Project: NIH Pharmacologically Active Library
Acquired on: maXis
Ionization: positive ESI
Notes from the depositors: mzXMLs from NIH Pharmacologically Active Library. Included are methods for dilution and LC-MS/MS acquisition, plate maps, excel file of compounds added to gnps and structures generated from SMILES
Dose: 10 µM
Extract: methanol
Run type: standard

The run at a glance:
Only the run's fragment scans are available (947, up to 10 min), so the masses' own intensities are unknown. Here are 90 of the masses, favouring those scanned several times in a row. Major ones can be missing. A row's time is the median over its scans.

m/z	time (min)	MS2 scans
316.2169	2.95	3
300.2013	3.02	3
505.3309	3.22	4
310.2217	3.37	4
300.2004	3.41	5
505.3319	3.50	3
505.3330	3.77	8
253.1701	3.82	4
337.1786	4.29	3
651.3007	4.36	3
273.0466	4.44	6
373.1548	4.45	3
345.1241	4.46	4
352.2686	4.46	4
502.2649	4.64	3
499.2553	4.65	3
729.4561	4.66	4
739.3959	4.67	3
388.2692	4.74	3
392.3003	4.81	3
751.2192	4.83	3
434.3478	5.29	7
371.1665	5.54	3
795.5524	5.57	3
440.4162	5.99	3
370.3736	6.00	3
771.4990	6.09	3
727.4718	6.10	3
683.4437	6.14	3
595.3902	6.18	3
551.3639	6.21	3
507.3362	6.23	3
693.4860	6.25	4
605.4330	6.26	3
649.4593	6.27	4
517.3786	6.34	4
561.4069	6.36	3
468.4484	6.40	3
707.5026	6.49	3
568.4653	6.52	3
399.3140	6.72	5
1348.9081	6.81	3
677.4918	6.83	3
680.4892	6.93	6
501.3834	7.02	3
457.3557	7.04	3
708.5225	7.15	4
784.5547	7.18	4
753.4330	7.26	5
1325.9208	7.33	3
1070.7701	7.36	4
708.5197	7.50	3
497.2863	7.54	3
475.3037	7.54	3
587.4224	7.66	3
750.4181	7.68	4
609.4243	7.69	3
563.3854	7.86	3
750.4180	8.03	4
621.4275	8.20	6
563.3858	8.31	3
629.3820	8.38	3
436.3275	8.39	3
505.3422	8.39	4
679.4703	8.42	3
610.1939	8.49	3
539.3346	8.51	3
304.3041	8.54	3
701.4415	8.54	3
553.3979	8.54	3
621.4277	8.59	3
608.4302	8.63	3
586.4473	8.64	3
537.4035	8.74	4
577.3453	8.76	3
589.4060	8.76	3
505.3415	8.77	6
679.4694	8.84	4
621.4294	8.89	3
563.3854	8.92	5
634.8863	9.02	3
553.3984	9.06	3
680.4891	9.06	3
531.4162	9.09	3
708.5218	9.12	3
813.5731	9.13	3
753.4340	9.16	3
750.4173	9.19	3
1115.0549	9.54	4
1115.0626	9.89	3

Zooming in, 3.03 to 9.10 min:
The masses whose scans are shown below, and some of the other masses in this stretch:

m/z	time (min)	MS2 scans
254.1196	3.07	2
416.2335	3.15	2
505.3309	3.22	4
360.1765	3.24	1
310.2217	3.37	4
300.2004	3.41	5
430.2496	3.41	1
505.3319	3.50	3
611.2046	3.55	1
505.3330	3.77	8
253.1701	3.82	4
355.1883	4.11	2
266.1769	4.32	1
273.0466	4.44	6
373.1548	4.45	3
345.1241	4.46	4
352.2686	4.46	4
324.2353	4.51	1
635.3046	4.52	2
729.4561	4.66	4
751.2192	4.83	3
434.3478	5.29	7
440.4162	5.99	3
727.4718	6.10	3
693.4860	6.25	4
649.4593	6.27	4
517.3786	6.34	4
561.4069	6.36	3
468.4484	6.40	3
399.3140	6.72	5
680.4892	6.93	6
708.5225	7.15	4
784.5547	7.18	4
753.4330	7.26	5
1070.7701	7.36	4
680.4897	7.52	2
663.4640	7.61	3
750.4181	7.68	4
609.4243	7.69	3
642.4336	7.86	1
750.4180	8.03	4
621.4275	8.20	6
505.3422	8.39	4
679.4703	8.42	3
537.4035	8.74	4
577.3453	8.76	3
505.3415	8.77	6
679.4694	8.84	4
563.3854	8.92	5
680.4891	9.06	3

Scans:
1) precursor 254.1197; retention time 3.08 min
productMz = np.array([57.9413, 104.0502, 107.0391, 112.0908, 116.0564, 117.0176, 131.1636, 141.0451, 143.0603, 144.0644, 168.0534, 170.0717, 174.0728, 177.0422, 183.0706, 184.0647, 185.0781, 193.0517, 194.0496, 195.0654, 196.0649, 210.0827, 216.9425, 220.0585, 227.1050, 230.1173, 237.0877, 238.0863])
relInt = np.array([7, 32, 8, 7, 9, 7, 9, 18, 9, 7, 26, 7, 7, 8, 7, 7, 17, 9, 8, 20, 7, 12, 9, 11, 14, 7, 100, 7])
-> Tentative composition C11H17ClN5+. This scan alone may not settle the call. Estimated probability 0.50.
Ranked candidates for C11H16ClN5 [M+H]+: Proguanil, CC(C)NC(=N)NC(N)=Nc1ccc(Cl)cc1 (0.26) | none of these (0.74)

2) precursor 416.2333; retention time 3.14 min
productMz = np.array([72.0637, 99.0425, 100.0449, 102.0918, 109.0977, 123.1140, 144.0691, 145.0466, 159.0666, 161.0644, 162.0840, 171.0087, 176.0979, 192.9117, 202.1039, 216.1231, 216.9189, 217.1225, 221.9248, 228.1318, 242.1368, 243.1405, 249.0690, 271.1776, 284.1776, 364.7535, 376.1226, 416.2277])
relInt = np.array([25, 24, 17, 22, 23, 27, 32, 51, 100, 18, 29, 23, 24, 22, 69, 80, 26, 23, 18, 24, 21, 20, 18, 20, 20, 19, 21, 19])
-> Tentative composition C20H34NO8+. This scan alone may not settle the call. Some main peaks are unassigned, so the spectrum may be mixed.

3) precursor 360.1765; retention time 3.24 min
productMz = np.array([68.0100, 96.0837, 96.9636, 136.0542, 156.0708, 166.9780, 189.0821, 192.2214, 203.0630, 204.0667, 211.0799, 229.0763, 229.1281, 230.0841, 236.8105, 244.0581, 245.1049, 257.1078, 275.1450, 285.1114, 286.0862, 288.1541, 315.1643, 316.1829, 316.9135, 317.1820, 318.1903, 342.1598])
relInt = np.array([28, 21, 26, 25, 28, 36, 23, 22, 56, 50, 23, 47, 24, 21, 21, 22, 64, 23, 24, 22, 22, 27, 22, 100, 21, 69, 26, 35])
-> Precursor loses CO2 to 316.1829. [M+H]+ of C19H22FN3O3; best candidate, uncertain: Enrofloxacin, CCN1CCN(c2cc3c(cc2F)c(=O)c(C(=O)O)cn3C2CC2)CC1. Estimated probability 0.58.
Ranked candidates for C19H22FN3O3 [M+H]+: Enrofloxacin, CCN1CCN(c2cc3c(cc2F)c(=O)c(C(=O)O)cn3C2CC2)CC1 (0.58) | none of these (0.42)

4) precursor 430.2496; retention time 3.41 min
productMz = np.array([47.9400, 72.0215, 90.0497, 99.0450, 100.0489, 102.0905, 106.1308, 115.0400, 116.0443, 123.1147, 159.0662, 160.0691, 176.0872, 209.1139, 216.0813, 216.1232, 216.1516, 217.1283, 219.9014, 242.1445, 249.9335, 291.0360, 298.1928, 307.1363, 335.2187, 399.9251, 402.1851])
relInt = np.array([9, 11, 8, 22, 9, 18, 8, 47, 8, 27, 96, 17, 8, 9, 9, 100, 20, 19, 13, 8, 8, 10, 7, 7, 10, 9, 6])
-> [M+H]+ of C21H35NO8, probably COC(=O)CCC(=O)OCCN1C(C)(C)CC(OC(=O)CCC(=O)OC)CC1(C)C. Estimated probability 0.75.
Ranked candidates for C21H35NO8 [M+H]+: COC(=O)CCC(=O)OCCN1C(C)(C)CC(OC(=O)CCC(=O)OC)CC1(C)C (0.75) | none of these (0.25)

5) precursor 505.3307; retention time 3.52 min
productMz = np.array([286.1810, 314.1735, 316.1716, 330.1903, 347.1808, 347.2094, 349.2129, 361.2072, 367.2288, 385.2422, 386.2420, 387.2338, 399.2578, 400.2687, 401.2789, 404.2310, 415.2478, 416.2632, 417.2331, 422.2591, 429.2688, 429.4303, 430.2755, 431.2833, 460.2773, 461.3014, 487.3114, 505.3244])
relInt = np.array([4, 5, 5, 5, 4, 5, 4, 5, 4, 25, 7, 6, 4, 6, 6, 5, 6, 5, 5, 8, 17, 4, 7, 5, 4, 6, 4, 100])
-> dipyridamole, OCCN(CCO)c1nc(N2CCCCC2)c2nc(N(CCO)CCO)nc(N3CCCCC3)c2n1; C24H40N8O4, [M+H]+. No standard was run. Estimated probability 1.00.
Ranked candidates for C24H40N8O4 [M+H]+: dipyridamole, OCCN(CCO)c1nc(N2CCCCC2)c2nc(N(CCO)CCO)nc(N3CCCCC3)c2n1 (1.00) | none of these (0.00)

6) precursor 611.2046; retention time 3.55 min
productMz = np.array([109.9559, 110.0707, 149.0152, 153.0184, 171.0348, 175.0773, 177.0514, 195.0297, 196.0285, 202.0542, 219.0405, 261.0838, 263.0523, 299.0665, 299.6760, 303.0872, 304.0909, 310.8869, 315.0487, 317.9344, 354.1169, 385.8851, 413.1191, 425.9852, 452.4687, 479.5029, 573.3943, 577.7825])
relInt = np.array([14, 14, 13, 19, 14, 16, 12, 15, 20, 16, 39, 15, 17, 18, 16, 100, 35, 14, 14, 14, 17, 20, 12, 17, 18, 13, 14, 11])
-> Tentatively Hesperidin, COc1ccc(C2CC(=O)c3c(O)cc(OC4OC(COC5OC(C)C(O)C(O)C5O)C(O)C(O)C4O)cc3O2)cc1O or a related isomer (C28H34O15, [M+H]+). Estimated probability 0.58.

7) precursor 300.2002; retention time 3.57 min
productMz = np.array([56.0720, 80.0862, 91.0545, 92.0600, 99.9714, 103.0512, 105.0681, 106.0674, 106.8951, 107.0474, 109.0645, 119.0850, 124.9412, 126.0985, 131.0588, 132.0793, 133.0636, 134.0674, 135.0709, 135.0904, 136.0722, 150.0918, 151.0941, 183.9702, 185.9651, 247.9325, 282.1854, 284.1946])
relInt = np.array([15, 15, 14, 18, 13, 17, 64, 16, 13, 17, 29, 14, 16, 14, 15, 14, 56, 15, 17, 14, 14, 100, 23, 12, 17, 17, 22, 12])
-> [M+H]+ of C19H25NO2; best candidate, uncertain: nylidrin, CC(CCc1ccccc1)NC(C)C(O)c1ccc(O)cc1. Estimated probability 0.58.
Ranked candidates for C19H25NO2 [M+H]+: nylidrin, CC(CCc1ccccc1)NC(C)C(O)c1ccc(O)cc1 (0.58) | none of these (0.42)

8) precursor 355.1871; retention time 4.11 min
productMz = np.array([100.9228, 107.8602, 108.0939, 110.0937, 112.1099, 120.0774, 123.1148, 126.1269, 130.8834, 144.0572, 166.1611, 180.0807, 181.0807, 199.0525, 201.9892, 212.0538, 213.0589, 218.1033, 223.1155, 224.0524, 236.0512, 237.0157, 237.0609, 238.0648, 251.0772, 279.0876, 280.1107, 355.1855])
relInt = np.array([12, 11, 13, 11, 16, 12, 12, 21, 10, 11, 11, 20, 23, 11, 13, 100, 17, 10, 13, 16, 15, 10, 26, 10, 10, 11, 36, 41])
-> Tentative composition C21H27N2OS+. Estimated probability 0.51.

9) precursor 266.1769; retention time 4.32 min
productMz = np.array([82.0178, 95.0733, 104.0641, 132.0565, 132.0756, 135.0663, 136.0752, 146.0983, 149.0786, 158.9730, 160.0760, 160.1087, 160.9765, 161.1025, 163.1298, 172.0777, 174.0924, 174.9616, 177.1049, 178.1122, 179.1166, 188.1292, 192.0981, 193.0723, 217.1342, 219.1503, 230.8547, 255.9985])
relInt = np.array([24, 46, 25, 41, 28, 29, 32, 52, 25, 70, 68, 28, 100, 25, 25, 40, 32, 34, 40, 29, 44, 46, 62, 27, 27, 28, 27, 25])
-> Precursor loses C6H6 to 188.1292. Tentative composition C15H24NO3+. This scan alone may not settle the call. Some main peaks are unassigned, so the spectrum may be mixed.

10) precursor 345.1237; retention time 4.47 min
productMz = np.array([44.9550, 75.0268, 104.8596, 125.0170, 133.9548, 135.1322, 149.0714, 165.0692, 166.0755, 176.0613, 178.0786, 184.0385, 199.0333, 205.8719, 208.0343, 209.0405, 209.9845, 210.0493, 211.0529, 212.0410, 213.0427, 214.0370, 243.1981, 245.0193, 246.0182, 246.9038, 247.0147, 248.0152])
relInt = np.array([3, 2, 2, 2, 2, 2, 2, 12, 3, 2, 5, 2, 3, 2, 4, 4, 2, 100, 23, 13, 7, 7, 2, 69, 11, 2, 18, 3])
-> Tentative composition C19H18N2NaO3+. This ion alone may not settle the call. Some main peaks are unassigned, so the spectrum may be mixed.

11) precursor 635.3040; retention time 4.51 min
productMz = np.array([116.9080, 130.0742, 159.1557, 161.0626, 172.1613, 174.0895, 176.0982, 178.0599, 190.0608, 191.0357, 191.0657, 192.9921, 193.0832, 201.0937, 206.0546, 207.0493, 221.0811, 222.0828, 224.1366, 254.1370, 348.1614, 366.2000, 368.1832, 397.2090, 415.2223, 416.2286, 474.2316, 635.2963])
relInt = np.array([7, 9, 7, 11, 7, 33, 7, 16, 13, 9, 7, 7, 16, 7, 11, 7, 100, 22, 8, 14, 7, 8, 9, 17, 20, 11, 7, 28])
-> [M+H]+ of C35H42N2O9; best candidate, uncertain: rescinnamine, COC(=O)C1C2CC3c4[nH]c5cc(OC)ccc5c4CCN3CC2CC(OC(=O)C=Cc2cc(OC)c(OC)c(OC)c2)C1OC. Estimated probability 0.58.
Ranked candidates for C35H42N2O9 [M+H]+: rescinnamine, COC(=O)C1C2CC3c4[nH]c5cc(OC)ccc5c4CCN3CC2CC(OC(=O)C=Cc2cc(OC)c(OC)c(OC)c2)C1OC (0.58) | none of these (0.42)

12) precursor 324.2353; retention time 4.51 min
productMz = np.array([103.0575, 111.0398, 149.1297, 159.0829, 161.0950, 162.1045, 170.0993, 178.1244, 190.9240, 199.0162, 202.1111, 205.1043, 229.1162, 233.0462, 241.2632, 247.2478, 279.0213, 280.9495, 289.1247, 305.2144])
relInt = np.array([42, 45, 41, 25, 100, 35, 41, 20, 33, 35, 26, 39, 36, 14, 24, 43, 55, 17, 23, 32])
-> Tentative composition C22H30NO+. This scan alone may not settle the call. Some main peaks are unassigned, so the spectrum may be mixed.

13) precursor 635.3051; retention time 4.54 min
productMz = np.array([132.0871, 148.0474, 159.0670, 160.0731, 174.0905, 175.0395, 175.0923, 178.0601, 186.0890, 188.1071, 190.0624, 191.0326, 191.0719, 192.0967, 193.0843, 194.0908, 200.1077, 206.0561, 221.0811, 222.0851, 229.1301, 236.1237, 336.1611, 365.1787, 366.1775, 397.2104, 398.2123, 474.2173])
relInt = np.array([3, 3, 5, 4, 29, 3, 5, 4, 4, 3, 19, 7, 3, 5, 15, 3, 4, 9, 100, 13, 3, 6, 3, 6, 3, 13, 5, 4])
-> rescinnamine, COC(=O)C1C2CC3c4[nH]c5cc(OC)ccc5c4CCN3CC2CC(OC(=O)C=Cc2cc(OC)c(OC)c(OC)c2)C1OC; C35H42N2O9, [M+H]+. No standard was run. Estimated probability 0.94.
Ranked candidates for C35H42N2O9 [M+H]+: rescinnamine, COC(=O)C1C2CC3c4[nH]c5cc(OC)ccc5c4CCN3CC2CC(OC(=O)C=Cc2cc(OC)c(OC)c(OC)c2)C1OC (0.94) | none of these (0.06)

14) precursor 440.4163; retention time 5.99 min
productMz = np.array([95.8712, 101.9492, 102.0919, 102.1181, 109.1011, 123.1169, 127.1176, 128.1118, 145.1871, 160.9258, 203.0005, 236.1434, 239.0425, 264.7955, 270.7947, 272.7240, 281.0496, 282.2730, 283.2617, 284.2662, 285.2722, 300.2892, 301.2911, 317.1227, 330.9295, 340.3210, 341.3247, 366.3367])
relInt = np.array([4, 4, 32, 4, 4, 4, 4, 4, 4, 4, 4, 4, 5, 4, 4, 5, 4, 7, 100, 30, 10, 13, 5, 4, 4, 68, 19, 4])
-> C27H54NO3+; most likely C27H53NO3 as [M+H]+. No structure assigned. Estimated probability 0.93. Class: Fatty Acyls.
Ranked candidates for C27H53NO3 [M+H]+: CCCCCCCCCCCCCCCC(=O)OCCN1C(C)(C)CC(O)CC1(C)C (in silico) (0.21) | none of these (0.79)

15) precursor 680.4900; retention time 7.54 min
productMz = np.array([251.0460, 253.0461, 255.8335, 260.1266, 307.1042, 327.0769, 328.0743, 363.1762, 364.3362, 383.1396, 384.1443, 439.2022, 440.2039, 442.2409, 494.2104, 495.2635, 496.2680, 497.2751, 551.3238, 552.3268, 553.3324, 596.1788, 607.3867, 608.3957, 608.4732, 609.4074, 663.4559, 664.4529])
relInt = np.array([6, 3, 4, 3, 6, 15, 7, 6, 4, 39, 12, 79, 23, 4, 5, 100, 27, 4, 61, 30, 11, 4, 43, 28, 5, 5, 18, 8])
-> Ion formula C42H67NO4P+; adduct and structure open. Estimated probability 0.94. Class: Organic phosphoric acids and derivatives.

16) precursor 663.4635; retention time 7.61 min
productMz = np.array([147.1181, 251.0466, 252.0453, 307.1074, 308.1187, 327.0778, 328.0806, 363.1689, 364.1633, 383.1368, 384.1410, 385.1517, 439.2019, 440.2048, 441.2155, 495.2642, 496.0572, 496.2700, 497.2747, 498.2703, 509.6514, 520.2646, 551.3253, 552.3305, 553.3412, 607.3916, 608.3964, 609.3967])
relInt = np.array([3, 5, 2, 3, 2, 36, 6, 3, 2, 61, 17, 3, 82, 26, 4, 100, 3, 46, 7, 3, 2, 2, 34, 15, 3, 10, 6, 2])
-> [M+H]+ of C42H63O4P, probably Tris(2,4-di-tert-butylphenyl)phosphate, CC(C)(C)c1ccc(OP(=O)(Oc2ccc(C(C)(C)C)cc2C(C)(C)C)Oc2ccc(C(C)(C)C)cc2C(C)(C)C)c(C(C)(C)C)c1. Estimated probability 0.82. Class: Organic phosphoric acids and derivatives.
Ranked candidates for C42H63O4P [M+H]+: Tris(2,4-di-tert-butylphenyl)phosphate, CC(C)(C)c1ccc(OP(=O)(Oc2ccc(C(C)(C)C)cc2C(C)(C)C)Oc2ccc(C(C)(C)C)cc2C(C)(C)C)c(C(C)(C)C)c1 (0.82) | none of these (0.18)

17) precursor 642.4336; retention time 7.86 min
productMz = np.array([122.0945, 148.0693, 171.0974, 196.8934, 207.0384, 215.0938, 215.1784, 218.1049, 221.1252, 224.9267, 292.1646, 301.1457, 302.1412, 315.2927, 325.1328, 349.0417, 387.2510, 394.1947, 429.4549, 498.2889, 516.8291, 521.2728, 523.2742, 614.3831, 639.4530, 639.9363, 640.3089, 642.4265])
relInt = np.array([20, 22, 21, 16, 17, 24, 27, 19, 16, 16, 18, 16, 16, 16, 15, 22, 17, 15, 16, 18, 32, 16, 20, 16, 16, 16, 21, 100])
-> Tentative composition C36H61NNaO7+. This ion alone may not settle the call. Estimated probability 0.54.

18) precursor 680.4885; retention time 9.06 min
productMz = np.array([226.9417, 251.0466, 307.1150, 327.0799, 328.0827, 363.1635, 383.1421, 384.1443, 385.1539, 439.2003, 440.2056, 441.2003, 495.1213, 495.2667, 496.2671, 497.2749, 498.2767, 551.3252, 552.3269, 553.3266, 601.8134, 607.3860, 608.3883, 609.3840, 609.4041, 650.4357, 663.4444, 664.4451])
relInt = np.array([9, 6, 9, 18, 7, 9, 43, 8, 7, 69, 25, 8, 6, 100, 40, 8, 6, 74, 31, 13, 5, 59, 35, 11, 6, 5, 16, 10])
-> Ion formula C42H67NO4P+; adduct and structure open. Estimated probability 0.94. Class: Organic phosphoric acids and derivatives.

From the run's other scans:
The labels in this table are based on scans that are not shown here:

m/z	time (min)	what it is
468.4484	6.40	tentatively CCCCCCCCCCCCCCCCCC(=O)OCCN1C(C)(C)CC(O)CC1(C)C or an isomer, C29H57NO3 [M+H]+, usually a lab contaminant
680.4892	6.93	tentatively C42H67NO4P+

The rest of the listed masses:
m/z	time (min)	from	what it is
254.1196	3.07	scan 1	tentatively C11H17ClN5+
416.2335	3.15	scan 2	tentatively C20H34NO8+ (the spectrum may be mixed)
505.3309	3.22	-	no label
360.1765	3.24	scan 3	tentatively Enrofloxacin, C19H22FN3O3 [M+H]+
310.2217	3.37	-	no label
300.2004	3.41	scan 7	tentatively nylidrin, C19H25NO2 [M+H]+
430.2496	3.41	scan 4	likely COC(=O)CCC(=O)OCCN1C(C)(C)CC(OC(=O)CCC(=O)OC)CC1(C)C, C21H35NO8 [M+H]+, usually a lab contaminant
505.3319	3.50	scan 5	dipyridamole, C24H40N8O4 [M+H]+
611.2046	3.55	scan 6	tentatively Hesperidin or an isomer, C28H34O15 [M+H]+
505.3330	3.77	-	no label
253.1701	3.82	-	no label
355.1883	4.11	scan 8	tentatively C21H27N2OS+
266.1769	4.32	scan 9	tentatively C15H24NO3+ (the spectrum may be mixed)
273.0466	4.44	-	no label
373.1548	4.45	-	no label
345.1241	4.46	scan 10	tentatively C19H18N2NaO3+ (the spectrum may be mixed)
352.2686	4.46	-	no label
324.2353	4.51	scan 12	tentatively C22H30NO+ (the spectrum may be mixed)
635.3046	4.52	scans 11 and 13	rescinnamine, C35H42N2O9 [M+H]+
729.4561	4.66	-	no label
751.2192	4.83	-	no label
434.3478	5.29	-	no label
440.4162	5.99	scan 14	probably C27H53NO3 [M+H]+
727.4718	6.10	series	likely an ethoxylated polymer, in a series with steps of C2H4O
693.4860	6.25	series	likely an ethoxylated polymer, in a series with steps of C2H4O
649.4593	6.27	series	likely an ethoxylated polymer, in a series with steps of C2H4O
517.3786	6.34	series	likely an ethoxylated polymer, in a series with steps of C2H4O
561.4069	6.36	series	likely an ethoxylated polymer, in a series with steps of C2H4O
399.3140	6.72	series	likely an ethoxylated polymer, in a series with steps of C2H4O
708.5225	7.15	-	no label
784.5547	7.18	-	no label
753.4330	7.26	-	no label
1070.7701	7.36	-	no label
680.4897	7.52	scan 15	C42H67NO4P+
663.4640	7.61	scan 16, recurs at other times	likely Tris(2,4-di-tert-butylphenyl)phosphate, C42H63O4P [M+H]+, usually a lab contaminant (perhaps background, or a peak's tail)
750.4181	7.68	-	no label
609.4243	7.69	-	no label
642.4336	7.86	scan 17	tentatively C36H61NNaO7+
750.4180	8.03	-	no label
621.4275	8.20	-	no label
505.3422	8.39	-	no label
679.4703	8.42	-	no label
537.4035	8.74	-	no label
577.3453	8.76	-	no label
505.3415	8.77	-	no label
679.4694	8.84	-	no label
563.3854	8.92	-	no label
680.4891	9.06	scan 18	C42H67NO4P+